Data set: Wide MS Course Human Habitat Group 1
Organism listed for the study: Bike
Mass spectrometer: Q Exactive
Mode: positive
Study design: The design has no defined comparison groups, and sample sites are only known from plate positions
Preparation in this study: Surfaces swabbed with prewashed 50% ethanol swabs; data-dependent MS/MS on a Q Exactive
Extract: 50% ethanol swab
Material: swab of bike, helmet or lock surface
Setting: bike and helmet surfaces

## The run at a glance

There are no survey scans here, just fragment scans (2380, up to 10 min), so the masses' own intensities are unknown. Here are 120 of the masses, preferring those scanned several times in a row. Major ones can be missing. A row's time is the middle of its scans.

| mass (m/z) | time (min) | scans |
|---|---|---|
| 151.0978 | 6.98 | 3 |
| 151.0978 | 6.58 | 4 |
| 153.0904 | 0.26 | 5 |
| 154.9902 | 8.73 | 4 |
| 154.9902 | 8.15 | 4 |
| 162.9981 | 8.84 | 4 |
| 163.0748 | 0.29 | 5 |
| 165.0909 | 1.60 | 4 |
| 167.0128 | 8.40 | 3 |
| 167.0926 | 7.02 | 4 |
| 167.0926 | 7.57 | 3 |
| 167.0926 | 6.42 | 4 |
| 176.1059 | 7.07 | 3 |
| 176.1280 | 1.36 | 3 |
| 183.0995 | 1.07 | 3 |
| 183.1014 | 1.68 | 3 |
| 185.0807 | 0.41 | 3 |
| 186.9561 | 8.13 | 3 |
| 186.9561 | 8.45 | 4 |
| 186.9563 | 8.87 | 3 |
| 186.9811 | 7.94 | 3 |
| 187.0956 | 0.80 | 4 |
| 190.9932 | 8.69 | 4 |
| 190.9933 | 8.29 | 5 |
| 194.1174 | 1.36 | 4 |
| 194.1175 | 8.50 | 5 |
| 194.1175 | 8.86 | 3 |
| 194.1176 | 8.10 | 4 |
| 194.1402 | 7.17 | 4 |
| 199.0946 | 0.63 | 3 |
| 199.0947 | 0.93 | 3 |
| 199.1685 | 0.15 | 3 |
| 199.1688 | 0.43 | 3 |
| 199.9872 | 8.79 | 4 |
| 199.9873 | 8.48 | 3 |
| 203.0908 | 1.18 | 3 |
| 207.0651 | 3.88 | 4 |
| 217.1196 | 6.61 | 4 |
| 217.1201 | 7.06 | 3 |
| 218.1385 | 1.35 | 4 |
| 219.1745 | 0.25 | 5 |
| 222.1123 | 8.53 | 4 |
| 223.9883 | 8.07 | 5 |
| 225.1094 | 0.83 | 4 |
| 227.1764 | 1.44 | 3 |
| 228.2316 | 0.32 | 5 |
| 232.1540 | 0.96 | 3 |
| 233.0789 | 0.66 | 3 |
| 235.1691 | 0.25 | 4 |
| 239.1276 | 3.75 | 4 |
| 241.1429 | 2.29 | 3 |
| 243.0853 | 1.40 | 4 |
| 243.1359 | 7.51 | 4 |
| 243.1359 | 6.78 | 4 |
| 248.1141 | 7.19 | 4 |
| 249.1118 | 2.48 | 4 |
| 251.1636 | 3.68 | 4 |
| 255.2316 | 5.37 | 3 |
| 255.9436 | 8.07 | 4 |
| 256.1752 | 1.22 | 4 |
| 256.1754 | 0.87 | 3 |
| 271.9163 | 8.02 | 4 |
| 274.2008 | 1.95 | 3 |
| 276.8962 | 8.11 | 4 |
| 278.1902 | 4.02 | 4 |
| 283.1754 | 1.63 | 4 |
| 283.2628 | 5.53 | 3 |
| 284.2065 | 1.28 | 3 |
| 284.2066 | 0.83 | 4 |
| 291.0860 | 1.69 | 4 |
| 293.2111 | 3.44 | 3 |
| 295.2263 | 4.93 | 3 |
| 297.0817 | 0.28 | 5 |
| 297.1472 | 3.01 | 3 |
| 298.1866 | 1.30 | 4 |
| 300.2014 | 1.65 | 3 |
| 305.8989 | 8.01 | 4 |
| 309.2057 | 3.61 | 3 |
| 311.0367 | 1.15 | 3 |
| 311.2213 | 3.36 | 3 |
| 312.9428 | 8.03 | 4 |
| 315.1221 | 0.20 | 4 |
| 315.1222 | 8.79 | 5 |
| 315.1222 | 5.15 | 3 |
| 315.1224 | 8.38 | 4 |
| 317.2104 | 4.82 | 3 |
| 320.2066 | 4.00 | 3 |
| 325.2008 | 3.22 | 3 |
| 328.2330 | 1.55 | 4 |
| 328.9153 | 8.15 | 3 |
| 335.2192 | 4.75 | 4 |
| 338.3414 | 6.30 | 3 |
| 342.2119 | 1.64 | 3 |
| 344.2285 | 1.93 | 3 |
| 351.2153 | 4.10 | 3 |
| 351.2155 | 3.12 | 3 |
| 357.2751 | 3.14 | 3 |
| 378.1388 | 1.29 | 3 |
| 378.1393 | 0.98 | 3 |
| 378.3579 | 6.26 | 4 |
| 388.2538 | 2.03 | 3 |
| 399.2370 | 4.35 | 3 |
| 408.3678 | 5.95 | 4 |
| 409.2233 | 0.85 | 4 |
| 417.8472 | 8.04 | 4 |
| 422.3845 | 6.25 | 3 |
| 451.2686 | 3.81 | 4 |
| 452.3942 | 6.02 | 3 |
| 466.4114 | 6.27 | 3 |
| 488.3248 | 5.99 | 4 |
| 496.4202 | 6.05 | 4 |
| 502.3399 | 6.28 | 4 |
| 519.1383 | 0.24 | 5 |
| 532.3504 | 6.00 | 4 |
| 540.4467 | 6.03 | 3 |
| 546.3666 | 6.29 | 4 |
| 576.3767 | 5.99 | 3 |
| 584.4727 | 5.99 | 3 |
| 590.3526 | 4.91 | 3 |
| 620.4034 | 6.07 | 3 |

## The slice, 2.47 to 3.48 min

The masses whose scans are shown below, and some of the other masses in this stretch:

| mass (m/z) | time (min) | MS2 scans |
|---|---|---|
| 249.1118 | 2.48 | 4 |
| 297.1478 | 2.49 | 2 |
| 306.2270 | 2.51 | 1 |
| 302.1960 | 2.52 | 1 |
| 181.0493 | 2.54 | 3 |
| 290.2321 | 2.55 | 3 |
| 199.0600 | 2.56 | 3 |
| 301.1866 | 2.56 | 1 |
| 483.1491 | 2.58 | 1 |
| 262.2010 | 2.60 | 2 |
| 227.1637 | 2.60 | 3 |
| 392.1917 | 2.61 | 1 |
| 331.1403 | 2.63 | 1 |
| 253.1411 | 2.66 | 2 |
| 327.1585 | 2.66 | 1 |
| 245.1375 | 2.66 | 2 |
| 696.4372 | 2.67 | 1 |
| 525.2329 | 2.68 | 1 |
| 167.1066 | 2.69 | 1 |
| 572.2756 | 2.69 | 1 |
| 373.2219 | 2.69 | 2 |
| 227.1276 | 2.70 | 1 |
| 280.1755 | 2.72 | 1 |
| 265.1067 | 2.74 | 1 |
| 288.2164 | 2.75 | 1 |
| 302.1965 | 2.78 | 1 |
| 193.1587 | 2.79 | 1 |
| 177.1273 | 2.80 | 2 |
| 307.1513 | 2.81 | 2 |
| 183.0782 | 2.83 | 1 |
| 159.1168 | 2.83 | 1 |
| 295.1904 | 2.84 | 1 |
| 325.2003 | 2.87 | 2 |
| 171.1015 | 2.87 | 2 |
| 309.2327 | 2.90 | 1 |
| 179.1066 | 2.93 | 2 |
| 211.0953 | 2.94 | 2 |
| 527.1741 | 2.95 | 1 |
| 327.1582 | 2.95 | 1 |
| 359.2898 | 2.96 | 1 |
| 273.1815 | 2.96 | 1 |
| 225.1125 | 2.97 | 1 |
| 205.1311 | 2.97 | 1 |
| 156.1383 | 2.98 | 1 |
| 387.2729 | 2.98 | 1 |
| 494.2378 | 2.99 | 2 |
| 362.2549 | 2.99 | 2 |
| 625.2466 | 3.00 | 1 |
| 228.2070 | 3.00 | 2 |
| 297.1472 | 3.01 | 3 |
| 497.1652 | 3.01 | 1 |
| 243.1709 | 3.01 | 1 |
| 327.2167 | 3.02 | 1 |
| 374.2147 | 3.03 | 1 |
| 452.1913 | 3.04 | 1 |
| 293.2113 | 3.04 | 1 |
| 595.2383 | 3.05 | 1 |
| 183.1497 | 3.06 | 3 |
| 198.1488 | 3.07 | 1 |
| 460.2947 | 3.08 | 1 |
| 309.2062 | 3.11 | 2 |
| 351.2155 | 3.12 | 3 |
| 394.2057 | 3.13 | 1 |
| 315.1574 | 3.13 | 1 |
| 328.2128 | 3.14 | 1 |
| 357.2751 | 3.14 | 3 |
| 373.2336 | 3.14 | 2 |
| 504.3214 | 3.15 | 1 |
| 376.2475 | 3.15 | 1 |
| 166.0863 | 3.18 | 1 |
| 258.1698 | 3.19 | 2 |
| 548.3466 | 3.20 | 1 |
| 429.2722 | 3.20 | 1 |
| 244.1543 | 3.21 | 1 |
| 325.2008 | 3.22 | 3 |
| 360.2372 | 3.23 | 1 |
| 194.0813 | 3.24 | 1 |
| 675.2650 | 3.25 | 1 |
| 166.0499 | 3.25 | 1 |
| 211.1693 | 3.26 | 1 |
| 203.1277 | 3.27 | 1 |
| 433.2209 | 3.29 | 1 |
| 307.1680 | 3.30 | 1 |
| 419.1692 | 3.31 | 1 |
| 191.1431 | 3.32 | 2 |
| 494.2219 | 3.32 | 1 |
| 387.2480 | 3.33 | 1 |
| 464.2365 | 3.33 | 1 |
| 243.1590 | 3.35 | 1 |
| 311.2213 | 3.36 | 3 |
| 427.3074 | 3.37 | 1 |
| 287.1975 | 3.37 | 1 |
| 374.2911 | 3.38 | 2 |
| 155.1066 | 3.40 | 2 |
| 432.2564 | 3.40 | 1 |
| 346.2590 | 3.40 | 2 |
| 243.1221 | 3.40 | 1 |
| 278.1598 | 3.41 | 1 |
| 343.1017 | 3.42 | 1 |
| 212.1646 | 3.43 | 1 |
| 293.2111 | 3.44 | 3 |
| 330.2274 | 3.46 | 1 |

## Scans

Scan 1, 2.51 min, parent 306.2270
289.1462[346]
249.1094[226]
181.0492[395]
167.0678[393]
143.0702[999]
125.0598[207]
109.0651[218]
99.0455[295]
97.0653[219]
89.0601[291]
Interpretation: Ion formula probably C15H32NO5+. Another ion of the same compound would help confirm this.
Peak formulas, by exact mass:
- 143.0702: C7H11O3+
- 125.0598: C7H9O2+
- 109.0651: C7H9O+
- 97.0653: C6H9O+
- 89.0601: C4H9O2+

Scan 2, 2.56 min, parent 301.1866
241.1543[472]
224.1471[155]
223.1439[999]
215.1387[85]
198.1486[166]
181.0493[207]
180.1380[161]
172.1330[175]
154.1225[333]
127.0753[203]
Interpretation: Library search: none. Ranked ion formulas (unconfirmed): C13H25N4O4+, score 0.28.

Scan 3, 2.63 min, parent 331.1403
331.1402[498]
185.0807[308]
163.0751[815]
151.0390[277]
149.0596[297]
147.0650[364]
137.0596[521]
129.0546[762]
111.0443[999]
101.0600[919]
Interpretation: Ion C15H23O8+, likely [M+H]+ of C15H22O8; structure open.
Peak formulas, by exact mass:
- 331.1402: precursor
- 185.0807: C9H13O4+
- 163.0751: C10H11O2+
- 151.0390: C8H7O3+
- 149.0596: C9H9O2+
- 147.0650: C6H11O4+
- 137.0596: C8H9O2+
- 129.0546: C6H9O3+
- 111.0443: C6H7O2+
- 101.0600: C5H9O2+

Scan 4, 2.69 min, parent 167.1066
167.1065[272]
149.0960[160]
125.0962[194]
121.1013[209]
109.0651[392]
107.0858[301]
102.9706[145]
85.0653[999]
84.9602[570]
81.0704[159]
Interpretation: Ion C10H15O2+, likely [M+H]+ of C10H14O2; structure open.
Peak formulas, by exact mass:
- 167.1065: precursor
- 149.0960: C10H13O+
- 125.0962: C8H13O+
- 121.1013: C9H13+
- 109.0651: C7H9O+
- 107.0858: C8H11+
- 85.0653: C5H9O+
- 81.0704: C6H9+

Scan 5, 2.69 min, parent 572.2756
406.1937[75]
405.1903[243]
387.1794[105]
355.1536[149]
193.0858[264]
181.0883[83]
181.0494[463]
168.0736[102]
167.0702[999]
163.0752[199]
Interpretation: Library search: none. Ranked ion formulas (unconfirmed): C33H38N3O6+, score 0.15.

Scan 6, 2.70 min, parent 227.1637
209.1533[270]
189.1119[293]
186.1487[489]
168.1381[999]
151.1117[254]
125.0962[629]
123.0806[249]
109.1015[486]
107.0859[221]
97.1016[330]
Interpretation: Ion C13H23O3+, likely [M+H]+ of C13H22O3; structure open.
Peak formulas, by exact mass:
- 209.1533: C13H21O2+
- 151.1117: C10H15O+
- 125.0962: C8H13O+
- 123.0806: C8H11O+
- 109.1015: C8H13+
- 107.0859: C8H11+
- 97.1016: C7H13+

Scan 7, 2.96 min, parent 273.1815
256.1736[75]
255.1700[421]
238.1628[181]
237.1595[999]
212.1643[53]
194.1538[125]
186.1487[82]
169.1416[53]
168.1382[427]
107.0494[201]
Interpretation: Ion formula probably C13H25N2O4+.
Peak formulas, by exact mass:
- 255.1700: C13H23N2O3+
- 237.1595: C13H21N2O2+
- 212.1643: C12H22NO2+
- 194.1538: C12H20NO+
- 186.1487: C10H20NO2+
- 168.1382: C10H18NO+
- 107.0494: C7H7O+

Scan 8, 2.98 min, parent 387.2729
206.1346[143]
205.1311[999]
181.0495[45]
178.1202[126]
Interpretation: Composition C20H36N4NaO2+; not identified further.
Peak formulas, by exact mass:
- 205.1311: C10H18N2NaO+
- 178.1202: C9H17NNaO+

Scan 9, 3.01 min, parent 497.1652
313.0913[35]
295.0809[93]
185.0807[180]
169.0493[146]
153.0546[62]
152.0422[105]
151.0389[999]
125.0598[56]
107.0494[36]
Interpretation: Composition C23H29O12+; not identified further.
Peak formulas, by exact mass:
- 295.0809: C14H15O7+
- 185.0807: C9H13O4+
- 169.0493: C8H9O4+
- 153.0546: C8H9O3+
- 151.0389: C8H7O3+
- 125.0598: C7H9O2+

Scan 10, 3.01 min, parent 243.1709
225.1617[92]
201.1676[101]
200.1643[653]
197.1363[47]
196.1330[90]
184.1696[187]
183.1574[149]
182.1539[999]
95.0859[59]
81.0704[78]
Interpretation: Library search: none. Ranked ion formulas (unconfirmed): C12H23N2O3+, score 0.82. Top candidate: [M+H]+ of C12H22N2O3. Assuming C12H23N2O3+: fragments: 200.1643 C11H22NO2+, 196.1330 C11H18NO2+, 184.1696 C11H22NO+, 182.1539 C11H20NO+, 95.0859 C7H11+, 81.0704 C6H9+.

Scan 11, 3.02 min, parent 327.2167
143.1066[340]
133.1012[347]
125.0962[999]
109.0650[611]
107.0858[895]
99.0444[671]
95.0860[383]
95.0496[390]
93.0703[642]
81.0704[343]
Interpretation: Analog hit: FA 18:3;O2 | [M+H-H2O]+ | delta +34.0055 | +H2O2. That gives C18H31O5+. The link is tentative.
Peak formulas, by exact mass:
- 143.1066: C8H15O2+
- 133.1012: C10H13+
- 125.0962: C8H13O+
- 109.0650: C7H9O+
- 107.0858: C8H11+
- 95.0860: C7H11+
- 95.0496: C6H7O+
- 93.0703: C7H9+
- 81.0704: C6H9+

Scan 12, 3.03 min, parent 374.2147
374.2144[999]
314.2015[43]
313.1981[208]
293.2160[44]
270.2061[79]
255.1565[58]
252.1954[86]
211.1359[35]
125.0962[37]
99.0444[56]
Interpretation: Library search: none. Formula: undetermined. Low-mass fragments fit 125.0962 C8H13O+, 99.0444 C5H7O2+.

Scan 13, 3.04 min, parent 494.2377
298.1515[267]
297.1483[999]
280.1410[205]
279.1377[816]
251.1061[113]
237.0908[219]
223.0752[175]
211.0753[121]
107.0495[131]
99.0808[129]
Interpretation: Ion C25H36NO9+, likely [M+NH4]+ of C25H32O9; structure open.
Peak formulas, by exact mass:
- 297.1483: C19H21O3+
- 251.1061: C17H15O2+
- 237.0908: C16H13O2+
- 223.0752: C15H11O2+
- 211.0753: C14H11O2+
- 107.0495: C7H7O+
- 99.0808: C6H11O+

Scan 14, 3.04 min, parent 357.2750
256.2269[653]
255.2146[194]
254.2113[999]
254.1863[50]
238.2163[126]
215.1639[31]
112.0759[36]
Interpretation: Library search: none. Ranked ion formulas (unconfirmed): C19H37N2O4+, score 0.40.

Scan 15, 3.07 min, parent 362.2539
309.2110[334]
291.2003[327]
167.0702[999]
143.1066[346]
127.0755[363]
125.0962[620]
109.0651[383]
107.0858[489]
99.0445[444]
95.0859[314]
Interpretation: Composition C18H36NO6+; not identified further.
Peak formulas, by exact mass:
- 167.0702: C9H11O3+
- 143.1066: C8H15O2+
- 127.0755: C7H11O2+
- 125.0962: C8H13O+
- 109.0651: C7H9O+
- 107.0858: C8H11+
- 99.0445: C5H7O2+
- 95.0859: C7H11+

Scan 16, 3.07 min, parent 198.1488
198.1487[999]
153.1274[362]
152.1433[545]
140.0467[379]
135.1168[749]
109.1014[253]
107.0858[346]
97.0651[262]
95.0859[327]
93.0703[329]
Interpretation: Composition C11H20NO2+; not identified further.
Possible structures for C11H19NO2 [M+H]+ (probability):
- azacyclododecane-2,12-dione, O=C1CCCCCCCCCC(=O)N1 0.11
- other 0.89
Peak formulas, by exact mass:
- 198.1487: precursor
- 153.1274: C10H17O+
- 152.1433: C10H18N+
- 135.1168: C10H15+
- 109.1014: C8H13+
- 107.0858: C8H11+
- 97.0651: C6H9O+
- 95.0859: C7H11+
- 93.0703: C7H9+

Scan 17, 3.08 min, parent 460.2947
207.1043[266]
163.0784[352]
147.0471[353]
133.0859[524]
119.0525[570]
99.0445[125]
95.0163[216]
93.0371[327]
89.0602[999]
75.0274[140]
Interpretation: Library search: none. Formula: undetermined. Low-mass fragments fit 133.0859 C6H13O3+, 99.0445 C5H7O2+, 89.0602 C4H9O2+. Commonly read as 133.0859 (polyethylene glycol unit), 89.0602 (polyethylene glycol unit), though other structures fit.

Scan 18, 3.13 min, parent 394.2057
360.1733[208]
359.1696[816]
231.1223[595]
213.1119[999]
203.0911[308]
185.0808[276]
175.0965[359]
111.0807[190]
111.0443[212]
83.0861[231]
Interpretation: Ion C17H32NO9+, likely [M+NH4]+ of C17H28O9; structure open.
Peak formulas, by exact mass:
- 359.1696: C17H27O8+
- 231.1223: C11H19O5+
- 213.1119: C11H17O4+
- 203.0911: C9H15O5+
- 185.0808: C9H13O4+
- 175.0965: C8H15O4+
- 111.0807: C7H11O+
- 111.0443: C6H7O2+
- 83.0861: C6H11+

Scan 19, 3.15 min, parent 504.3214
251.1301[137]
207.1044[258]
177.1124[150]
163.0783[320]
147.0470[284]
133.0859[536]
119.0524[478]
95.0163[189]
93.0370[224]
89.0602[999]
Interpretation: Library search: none. Formula: undetermined. Low-mass fragments fit 133.0859 C6H13O3+, 89.0602 C4H9O2+. Commonly read as 133.0859 (polyethylene glycol unit), 89.0602 (polyethylene glycol unit), though other structures fit.

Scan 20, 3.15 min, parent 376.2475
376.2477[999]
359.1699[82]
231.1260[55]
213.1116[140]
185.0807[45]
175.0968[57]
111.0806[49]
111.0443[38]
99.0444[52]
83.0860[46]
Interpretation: Composition C22H34NO4+; not identified further.
Peak formulas, by exact mass:
- 376.2477: precursor
- 231.1260: C14H17NO2+•
- 213.1116: C11H17O4+
- 185.0807: C9H13O4+
- 175.0968: C8H15O4+
- 111.0806: C7H11O+
- 111.0443: C6H7O2+
- 99.0444: C5H7O2+
- 83.0860: C6H11+

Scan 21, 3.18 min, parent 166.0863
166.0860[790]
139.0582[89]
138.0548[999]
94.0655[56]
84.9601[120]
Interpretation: [M+H]+ of C9H11NO2; best candidate, uncertain: benzocaine, CCOC(=O)c1ccc(N)cc1.
Possible structures for C9H11NO2 [M+H]+ (probability):
- benzocaine, CCOC(=O)c1ccc(N)cc1 0.65
- Ethyl 3-aminobenzoate, CCOC(=O)c1cccc(N)c1 0.10
- other 0.25
Peak formulas, by exact mass:
- 166.0860: precursor
- 138.0548: C7H8NO2+
- 94.0655: C6H8N+

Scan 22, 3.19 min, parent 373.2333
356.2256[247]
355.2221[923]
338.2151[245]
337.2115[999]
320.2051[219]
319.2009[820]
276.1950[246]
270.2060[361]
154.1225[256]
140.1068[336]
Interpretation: Best formula C18H32N2O6 as [M+H]+; not identified further.
Peak formulas, by exact mass:
- 355.2221: C18H31N2O5+
- 337.2115: C18H29N2O4+
- 319.2009: C18H27N2O3+
- 270.2060: C15H28NO3+
- 154.1225: C9H16NO+
- 140.1068: C8H14NO+

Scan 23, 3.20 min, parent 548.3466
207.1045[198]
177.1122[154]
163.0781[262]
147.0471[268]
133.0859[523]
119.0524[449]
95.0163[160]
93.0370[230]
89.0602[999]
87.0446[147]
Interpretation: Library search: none. Formula: undetermined. Low-mass fragments fit 133.0859 C6H13O3+, 89.0602 C4H9O2+, 87.0446 C4H7O2+. Commonly read as 133.0859 (polyethylene glycol unit), 89.0602 (polyethylene glycol unit), though other structures fit.

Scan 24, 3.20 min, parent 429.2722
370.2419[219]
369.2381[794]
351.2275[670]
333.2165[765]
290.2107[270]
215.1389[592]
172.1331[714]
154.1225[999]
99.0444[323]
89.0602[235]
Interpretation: The ion at 215.1389 would be the monomer if this is a proton-bound dimer. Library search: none. Formula: undetermined. Low-mass fragments fit 99.0444 C5H7O2+, 89.0602 C4H9O2+. Commonly read as 89.0602 (polyethylene glycol unit), though other structures fit.

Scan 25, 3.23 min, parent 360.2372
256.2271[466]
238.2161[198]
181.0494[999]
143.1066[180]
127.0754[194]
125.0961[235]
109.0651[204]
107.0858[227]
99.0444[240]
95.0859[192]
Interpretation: Composition C18H34NO6+; not identified further.
Peak formulas, by exact mass:
- 256.2271: C15H30NO2+
- 238.2161: C15H28NO+
- 181.0494: C9H9O4+
- 143.1066: C8H15O2+
- 127.0754: C7H11O2+
- 125.0961: C8H13O+
- 109.0651: C7H9O+
- 107.0858: C8H11+
- 99.0444: C5H7O2+
- 95.0859: C7H11+

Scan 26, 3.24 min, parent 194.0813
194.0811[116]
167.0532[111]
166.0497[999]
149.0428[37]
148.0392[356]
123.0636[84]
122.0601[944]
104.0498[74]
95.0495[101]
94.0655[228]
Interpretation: Ion C10H12NO3+, likely [M+H]+ of C10H11NO3; structure open.
Peak formulas, by exact mass:
- 194.0811: precursor
- 166.0497: C8H8NO3+
- 148.0392: C8H6NO2+
- 122.0601: C7H8NO+
- 104.0498: C7H6N+
- 95.0495: C6H7O+
- 94.0655: C6H8N+

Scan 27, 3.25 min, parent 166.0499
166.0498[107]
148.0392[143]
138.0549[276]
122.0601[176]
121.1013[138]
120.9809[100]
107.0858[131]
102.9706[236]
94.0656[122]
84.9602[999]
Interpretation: Composition C8H8NO3+; not identified further. Possibly formed in the source. Some main peaks are unassigned, so the spectrum may be mixed.

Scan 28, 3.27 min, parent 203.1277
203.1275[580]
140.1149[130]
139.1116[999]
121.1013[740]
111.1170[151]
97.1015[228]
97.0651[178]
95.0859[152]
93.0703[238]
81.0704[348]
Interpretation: Ion C10H19O4+, likely [M+H]+ of C10H18O4; structure open.
Possible structures for C10H18O4 [M+H]+ (probability):
- Sebacic acid, O=C(O)CCCCCCCCC(=O)O 0.50
- other 0.50
Peak formulas, by exact mass:
- 203.1275: precursor
- 139.1116: C9H15O+
- 121.1013: C9H13+
- 111.1170: C8H15+
- 97.1015: C7H13+
- 97.0651: C6H9O+
- 95.0859: C7H11+
- 93.0703: C7H9+
- 81.0704: C6H9+

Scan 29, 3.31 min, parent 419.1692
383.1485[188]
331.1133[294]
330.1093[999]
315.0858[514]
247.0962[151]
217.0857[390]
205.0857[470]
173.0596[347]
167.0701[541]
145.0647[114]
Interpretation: [M+H]+ of C22H26O8. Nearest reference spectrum syringaresinol, COc1cc(C2OCC3C(c4cc(OC)c(O)c(OC)c4)OCC23)cc(OC)c1O; the fit is partial, so an isomer is as likely.
Peak formulas, by exact mass:
- 330.1093: C18H18O6+•
- 315.0858: C17H15O6+
- 247.0962: C14H15O4+
- 217.0857: C13H13O3+
- 205.0857: C12H13O3+
- 173.0596: C11H9O2+
- 167.0701: C9H11O3+
- 145.0647: C10H9O+

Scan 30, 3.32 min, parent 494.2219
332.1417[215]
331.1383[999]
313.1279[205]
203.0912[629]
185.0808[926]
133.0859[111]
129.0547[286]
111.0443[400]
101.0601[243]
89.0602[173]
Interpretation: [M+NH4]+ of C21H32O12; best candidate, uncertain: O=C(O)CCCCC(=O)OCC(COC(=O)CCCCC(=O)O)OC(=O)CCCCC(=O)O.
Possible structures for C21H32O12 [M+NH4]+ (probability):
- O=C(O)CCCCC(=O)OCC(COC(=O)CCCCC(=O)O)OC(=O)CCCCC(=O)O 0.68
- other 0.32
Peak formulas, by exact mass:
- 331.1383: C15H23O8+
- 313.1279: C15H21O7+
- 203.0912: C9H15O5+
- 185.0808: C9H13O4+
- 133.0859: C6H13O3+
- 129.0547: C6H9O3+
- 111.0443: C6H7O2+
- 101.0601: C5H9O2+
- 89.0602: C4H9O2+

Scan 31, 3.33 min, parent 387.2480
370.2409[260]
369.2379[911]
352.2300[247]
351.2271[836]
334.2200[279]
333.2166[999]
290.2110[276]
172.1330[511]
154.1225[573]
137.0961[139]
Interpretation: Ion formula probably C19H35N2O6+.
Possible structures for C19H34N2O6 [M+H]+ (probability):
- Bengamide F', CCC(C)C=CC(O)C(O)C(O)C(OC)C(=O)NC1CCCCN(C)C1=O 0.14
- other 0.86
Peak formulas, by exact mass:
- 369.2379: C19H33N2O5+
- 351.2271: C19H31N2O4+
- 333.2166: C19H29N2O3+
- 290.2110: C18H28NO2+
- 172.1330: C9H18NO2+
- 154.1225: C9H16NO+
- 137.0961: C9H13O+

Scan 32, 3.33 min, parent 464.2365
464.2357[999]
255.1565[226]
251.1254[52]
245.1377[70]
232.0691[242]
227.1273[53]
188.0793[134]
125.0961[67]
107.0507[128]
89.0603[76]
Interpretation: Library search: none. Formula: undetermined. Low-mass fragments fit 125.0961 C8H13O+, 89.0603 C4H9O2+. Commonly read as 89.0603 (polyethylene glycol unit), though other structures fit.

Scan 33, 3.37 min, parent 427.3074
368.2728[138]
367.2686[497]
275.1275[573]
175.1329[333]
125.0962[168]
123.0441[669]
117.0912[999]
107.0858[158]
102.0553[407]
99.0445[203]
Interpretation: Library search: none. Formula: undetermined. Low-mass fragments fit 125.0962 C8H13O+, 123.0441 C7H7O2+, 117.0912 C6H13O2+, 107.0858 C8H11+, 102.0553 C4H8NO2+, 99.0445 C5H7O2+.

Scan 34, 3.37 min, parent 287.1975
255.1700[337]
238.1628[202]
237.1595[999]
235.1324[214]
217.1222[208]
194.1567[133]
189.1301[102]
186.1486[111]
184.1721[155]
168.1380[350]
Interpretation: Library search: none. Formula: undetermined.

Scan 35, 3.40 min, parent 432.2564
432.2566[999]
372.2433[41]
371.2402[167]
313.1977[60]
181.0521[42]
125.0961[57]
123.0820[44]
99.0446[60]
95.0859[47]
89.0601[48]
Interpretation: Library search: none. Formula: undetermined. Low-mass fragments fit 125.0961 C8H13O+, 99.0446 C5H7O2+, 95.0859 C7H11+, 89.0601 C4H9O2+. Commonly read as 89.0601 (polyethylene glycol unit), though other structures fit.

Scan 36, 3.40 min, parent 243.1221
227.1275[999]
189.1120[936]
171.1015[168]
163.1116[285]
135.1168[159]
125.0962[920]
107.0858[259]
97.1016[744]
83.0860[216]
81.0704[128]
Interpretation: Composition C12H19O5+; not identified further.
Peak formulas, by exact mass:
- 189.1120: C9H17O4+
- 171.1015: C9H15O3+
- 163.1116: C11H15O+
- 135.1168: C10H15+
- 125.0962: C8H13O+
- 107.0858: C8H11+
- 97.1016: C7H13+
- 83.0860: C6H11+
- 81.0704: C6H9+

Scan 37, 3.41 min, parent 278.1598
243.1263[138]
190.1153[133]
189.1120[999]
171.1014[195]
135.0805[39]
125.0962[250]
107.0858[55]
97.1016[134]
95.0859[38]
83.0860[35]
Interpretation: Ion C12H24NO6+, likely [M+NH4]+ of C12H20O6; structure open.
Peak formulas, by exact mass:
- 189.1120: C9H17O4+
- 171.1014: C9H15O3+
- 125.0962: C8H13O+
- 107.0858: C8H11+
- 97.1016: C7H13+

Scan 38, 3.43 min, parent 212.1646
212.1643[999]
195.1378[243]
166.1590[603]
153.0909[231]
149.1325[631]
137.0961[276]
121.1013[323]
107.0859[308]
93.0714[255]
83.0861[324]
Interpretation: Composition C12H22NO2+; not identified further.
Peak formulas, by exact mass:
- 212.1643: precursor
- 195.1378: C12H19O2+
- 166.1590: C11H20N+
- 153.0909: C9H13O2+
- 149.1325: C11H17+
- 137.0961: C9H13O+
- 121.1013: C9H13+
- 107.0859: C8H11+
- 83.0861: C6H11+

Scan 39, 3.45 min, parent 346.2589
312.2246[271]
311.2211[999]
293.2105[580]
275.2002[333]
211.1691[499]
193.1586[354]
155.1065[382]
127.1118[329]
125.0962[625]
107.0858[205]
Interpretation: Ion C18H36NO5+, likely [M+NH4]+ of C18H32O5; structure open.
Peak formulas, by exact mass:
- 311.2211: C18H31O4+
- 293.2105: C18H29O3+
- 275.2002: C18H27O2+
- 211.1691: C13H23O2+
- 155.1065: C9H15O2+
- 127.1118: C8H15O+
- 125.0962: C8H13O+
- 107.0858: C8H11+

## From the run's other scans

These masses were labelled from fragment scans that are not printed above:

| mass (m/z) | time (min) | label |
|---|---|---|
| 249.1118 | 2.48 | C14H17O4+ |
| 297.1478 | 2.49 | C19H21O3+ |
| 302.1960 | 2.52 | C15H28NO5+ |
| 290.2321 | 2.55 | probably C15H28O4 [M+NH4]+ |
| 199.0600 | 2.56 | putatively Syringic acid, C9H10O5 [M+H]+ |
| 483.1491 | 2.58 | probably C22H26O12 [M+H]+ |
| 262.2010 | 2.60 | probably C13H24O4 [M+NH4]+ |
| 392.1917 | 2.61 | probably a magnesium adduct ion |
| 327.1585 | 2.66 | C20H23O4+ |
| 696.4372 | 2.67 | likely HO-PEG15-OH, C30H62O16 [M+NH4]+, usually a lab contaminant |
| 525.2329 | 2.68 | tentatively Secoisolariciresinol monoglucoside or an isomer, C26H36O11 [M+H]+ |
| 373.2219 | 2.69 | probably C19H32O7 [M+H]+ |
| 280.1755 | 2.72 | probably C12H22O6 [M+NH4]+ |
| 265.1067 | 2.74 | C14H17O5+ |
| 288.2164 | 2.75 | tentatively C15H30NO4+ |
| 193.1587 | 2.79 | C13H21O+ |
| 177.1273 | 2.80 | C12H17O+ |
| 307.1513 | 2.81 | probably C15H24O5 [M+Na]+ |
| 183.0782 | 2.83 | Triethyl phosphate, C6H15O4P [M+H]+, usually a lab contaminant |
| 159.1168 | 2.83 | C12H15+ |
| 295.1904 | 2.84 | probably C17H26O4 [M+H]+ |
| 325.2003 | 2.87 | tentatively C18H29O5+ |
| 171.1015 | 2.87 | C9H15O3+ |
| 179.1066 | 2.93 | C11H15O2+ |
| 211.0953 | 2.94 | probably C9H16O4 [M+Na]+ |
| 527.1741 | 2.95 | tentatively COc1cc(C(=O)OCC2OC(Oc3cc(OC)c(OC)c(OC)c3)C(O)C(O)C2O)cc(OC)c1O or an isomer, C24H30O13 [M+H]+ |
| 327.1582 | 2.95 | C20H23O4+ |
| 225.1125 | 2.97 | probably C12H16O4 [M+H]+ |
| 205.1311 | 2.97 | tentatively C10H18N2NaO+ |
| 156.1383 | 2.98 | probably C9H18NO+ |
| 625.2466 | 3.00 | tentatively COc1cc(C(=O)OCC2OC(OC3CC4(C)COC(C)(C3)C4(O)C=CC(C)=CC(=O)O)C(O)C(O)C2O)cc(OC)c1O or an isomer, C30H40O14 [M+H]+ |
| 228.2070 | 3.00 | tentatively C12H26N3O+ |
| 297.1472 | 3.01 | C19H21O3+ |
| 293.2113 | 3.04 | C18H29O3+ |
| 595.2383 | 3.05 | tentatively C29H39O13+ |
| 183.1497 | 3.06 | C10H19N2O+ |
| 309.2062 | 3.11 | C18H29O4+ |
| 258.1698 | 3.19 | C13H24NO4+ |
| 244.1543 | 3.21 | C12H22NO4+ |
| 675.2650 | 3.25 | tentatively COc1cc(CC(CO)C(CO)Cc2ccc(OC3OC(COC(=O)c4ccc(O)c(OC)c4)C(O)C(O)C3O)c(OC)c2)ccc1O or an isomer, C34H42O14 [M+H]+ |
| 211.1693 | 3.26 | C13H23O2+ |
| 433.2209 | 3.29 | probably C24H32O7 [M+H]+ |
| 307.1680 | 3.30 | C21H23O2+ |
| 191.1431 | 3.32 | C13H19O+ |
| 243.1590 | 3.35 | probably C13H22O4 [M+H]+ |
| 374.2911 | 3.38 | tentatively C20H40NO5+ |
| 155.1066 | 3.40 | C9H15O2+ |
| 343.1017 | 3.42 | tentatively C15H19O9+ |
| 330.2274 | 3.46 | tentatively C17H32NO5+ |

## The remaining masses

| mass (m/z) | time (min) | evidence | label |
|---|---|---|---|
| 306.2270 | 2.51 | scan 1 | tentatively C15H32NO5+ |
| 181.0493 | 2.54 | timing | probably [M+H-H2O]+ of the molecule that gives 199.0600 (putatively Syringic acid) |
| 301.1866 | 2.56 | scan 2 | unknown |
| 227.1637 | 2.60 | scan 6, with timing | probably [M+H-H2O]+ of the molecule that gives 262.2010 (C13H24O4) |
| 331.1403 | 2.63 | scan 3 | probably C15H22O8 [M+H]+ |
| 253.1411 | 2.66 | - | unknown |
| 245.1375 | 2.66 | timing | probably [M+H-H2O]+ of the molecule that gives 280.1755 (C12H22O6) |
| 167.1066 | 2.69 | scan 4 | probably C10H14O2 [M+H]+ |
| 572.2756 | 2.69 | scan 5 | unknown |
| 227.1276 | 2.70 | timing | probably [M+H-2H2O]+ of the molecule that gives 280.1755 (C12H22O6) |
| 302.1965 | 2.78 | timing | probably [M+NH4]+ of the molecule that gives 307.1513 (C15H24O5) |
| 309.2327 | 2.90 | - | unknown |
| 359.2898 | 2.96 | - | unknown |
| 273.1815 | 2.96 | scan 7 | tentatively C13H25N2O4+ |
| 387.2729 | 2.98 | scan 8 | C20H36N4NaO2+ |
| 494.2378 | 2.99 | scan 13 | probably C25H32O9 [M+NH4]+ |
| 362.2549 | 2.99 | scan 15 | C18H36NO6+ |
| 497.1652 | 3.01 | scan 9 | C23H29O12+ |
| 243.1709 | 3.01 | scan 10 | unknown |
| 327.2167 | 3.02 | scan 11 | C18H31O5+ |
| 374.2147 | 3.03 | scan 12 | unknown |
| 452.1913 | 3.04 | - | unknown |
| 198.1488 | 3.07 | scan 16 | C11H20NO2+ |
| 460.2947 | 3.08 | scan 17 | unknown |
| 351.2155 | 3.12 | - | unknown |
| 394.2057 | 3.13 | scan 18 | probably C17H28O9 [M+NH4]+ |
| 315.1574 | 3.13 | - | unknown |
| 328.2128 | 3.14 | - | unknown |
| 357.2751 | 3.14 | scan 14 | unknown |
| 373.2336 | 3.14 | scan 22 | probably C18H32N2O6 [M+H]+ |
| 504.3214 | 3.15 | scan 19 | unknown |
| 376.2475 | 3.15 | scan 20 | C22H34NO4+ |
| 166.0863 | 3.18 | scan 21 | tentatively benzocaine, C9H11NO2 [M+H]+ |
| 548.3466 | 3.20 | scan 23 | unknown |
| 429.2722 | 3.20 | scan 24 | unknown |
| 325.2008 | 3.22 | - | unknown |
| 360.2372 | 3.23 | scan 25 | C18H34NO6+ |
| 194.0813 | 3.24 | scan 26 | probably C10H11NO3 [M+H]+ |
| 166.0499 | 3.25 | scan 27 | probably C8H8NO3+ (the spectrum may be mixed) |
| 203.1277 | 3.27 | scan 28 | probably C10H18O4 [M+H]+ |
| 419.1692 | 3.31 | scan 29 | tentatively syringaresinol or an isomer, C22H26O8 [M+H]+ |
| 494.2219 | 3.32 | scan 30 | tentatively O=C(O)CCCCC(=O)OCC(COC(=O)CCCCC(=O)O)OC(=O)CCCCC(=O)O, C21H32O12 [M+NH4]+, usually a lab contaminant |
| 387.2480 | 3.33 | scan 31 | tentatively C19H35N2O6+ |
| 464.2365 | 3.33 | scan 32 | unknown |
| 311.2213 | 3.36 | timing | probably [M+H-H2O]+ of the molecule that gives 346.2590 (C18H32O5) |
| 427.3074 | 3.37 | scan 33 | unknown |
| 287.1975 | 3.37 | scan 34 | unknown |
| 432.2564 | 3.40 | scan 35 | unknown |
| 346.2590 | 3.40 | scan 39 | probably C18H32O5 [M+NH4]+ |
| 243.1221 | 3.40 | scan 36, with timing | probably [M+H-H2O]+ of the molecule that gives 278.1598 (C12H20O6) |
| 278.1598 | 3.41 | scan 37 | probably C12H20O6 [M+NH4]+ |
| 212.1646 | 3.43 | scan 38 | C12H22NO2+ |
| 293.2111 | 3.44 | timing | probably [M+H-2H2O]+ of the molecule that gives 346.2590 (C18H32O5) |

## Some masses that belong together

- At 2.56 min, 2 masses probably come from one molecule, putatively Syringic acid (C9H10O5): 199.0600 [M+H]+ and 181.0493 [M+H-H2O]+.
- At 2.60 min, 2 masses probably come from one molecule, C13H24O4: 262.2010 [M+NH4]+ and 227.1637 [M+H-H2O]+.
- At 2.72 min, 3 masses probably come from one molecule, C12H22O6: 280.1755 [M+NH4]+, 245.1375 [M+H-H2O]+ and 227.1276 [M+H-2H2O]+.
- At 2.81 min, 2 masses probably come from one molecule, C15H24O5: 307.1513 [M+Na]+ and 302.1965 [M+NH4]+.
- At 3.40 min, 3 masses probably come from one molecule, C18H32O5: 346.2590 [M+NH4]+, 311.2213 [M+H-H2O]+ and 293.2111 [M+H-2H2O]+.
- At 3.41 min, 2 masses probably come from one molecule, C12H20O6: 278.1598 [M+NH4]+ and 243.1221 [M+H-H2O]+.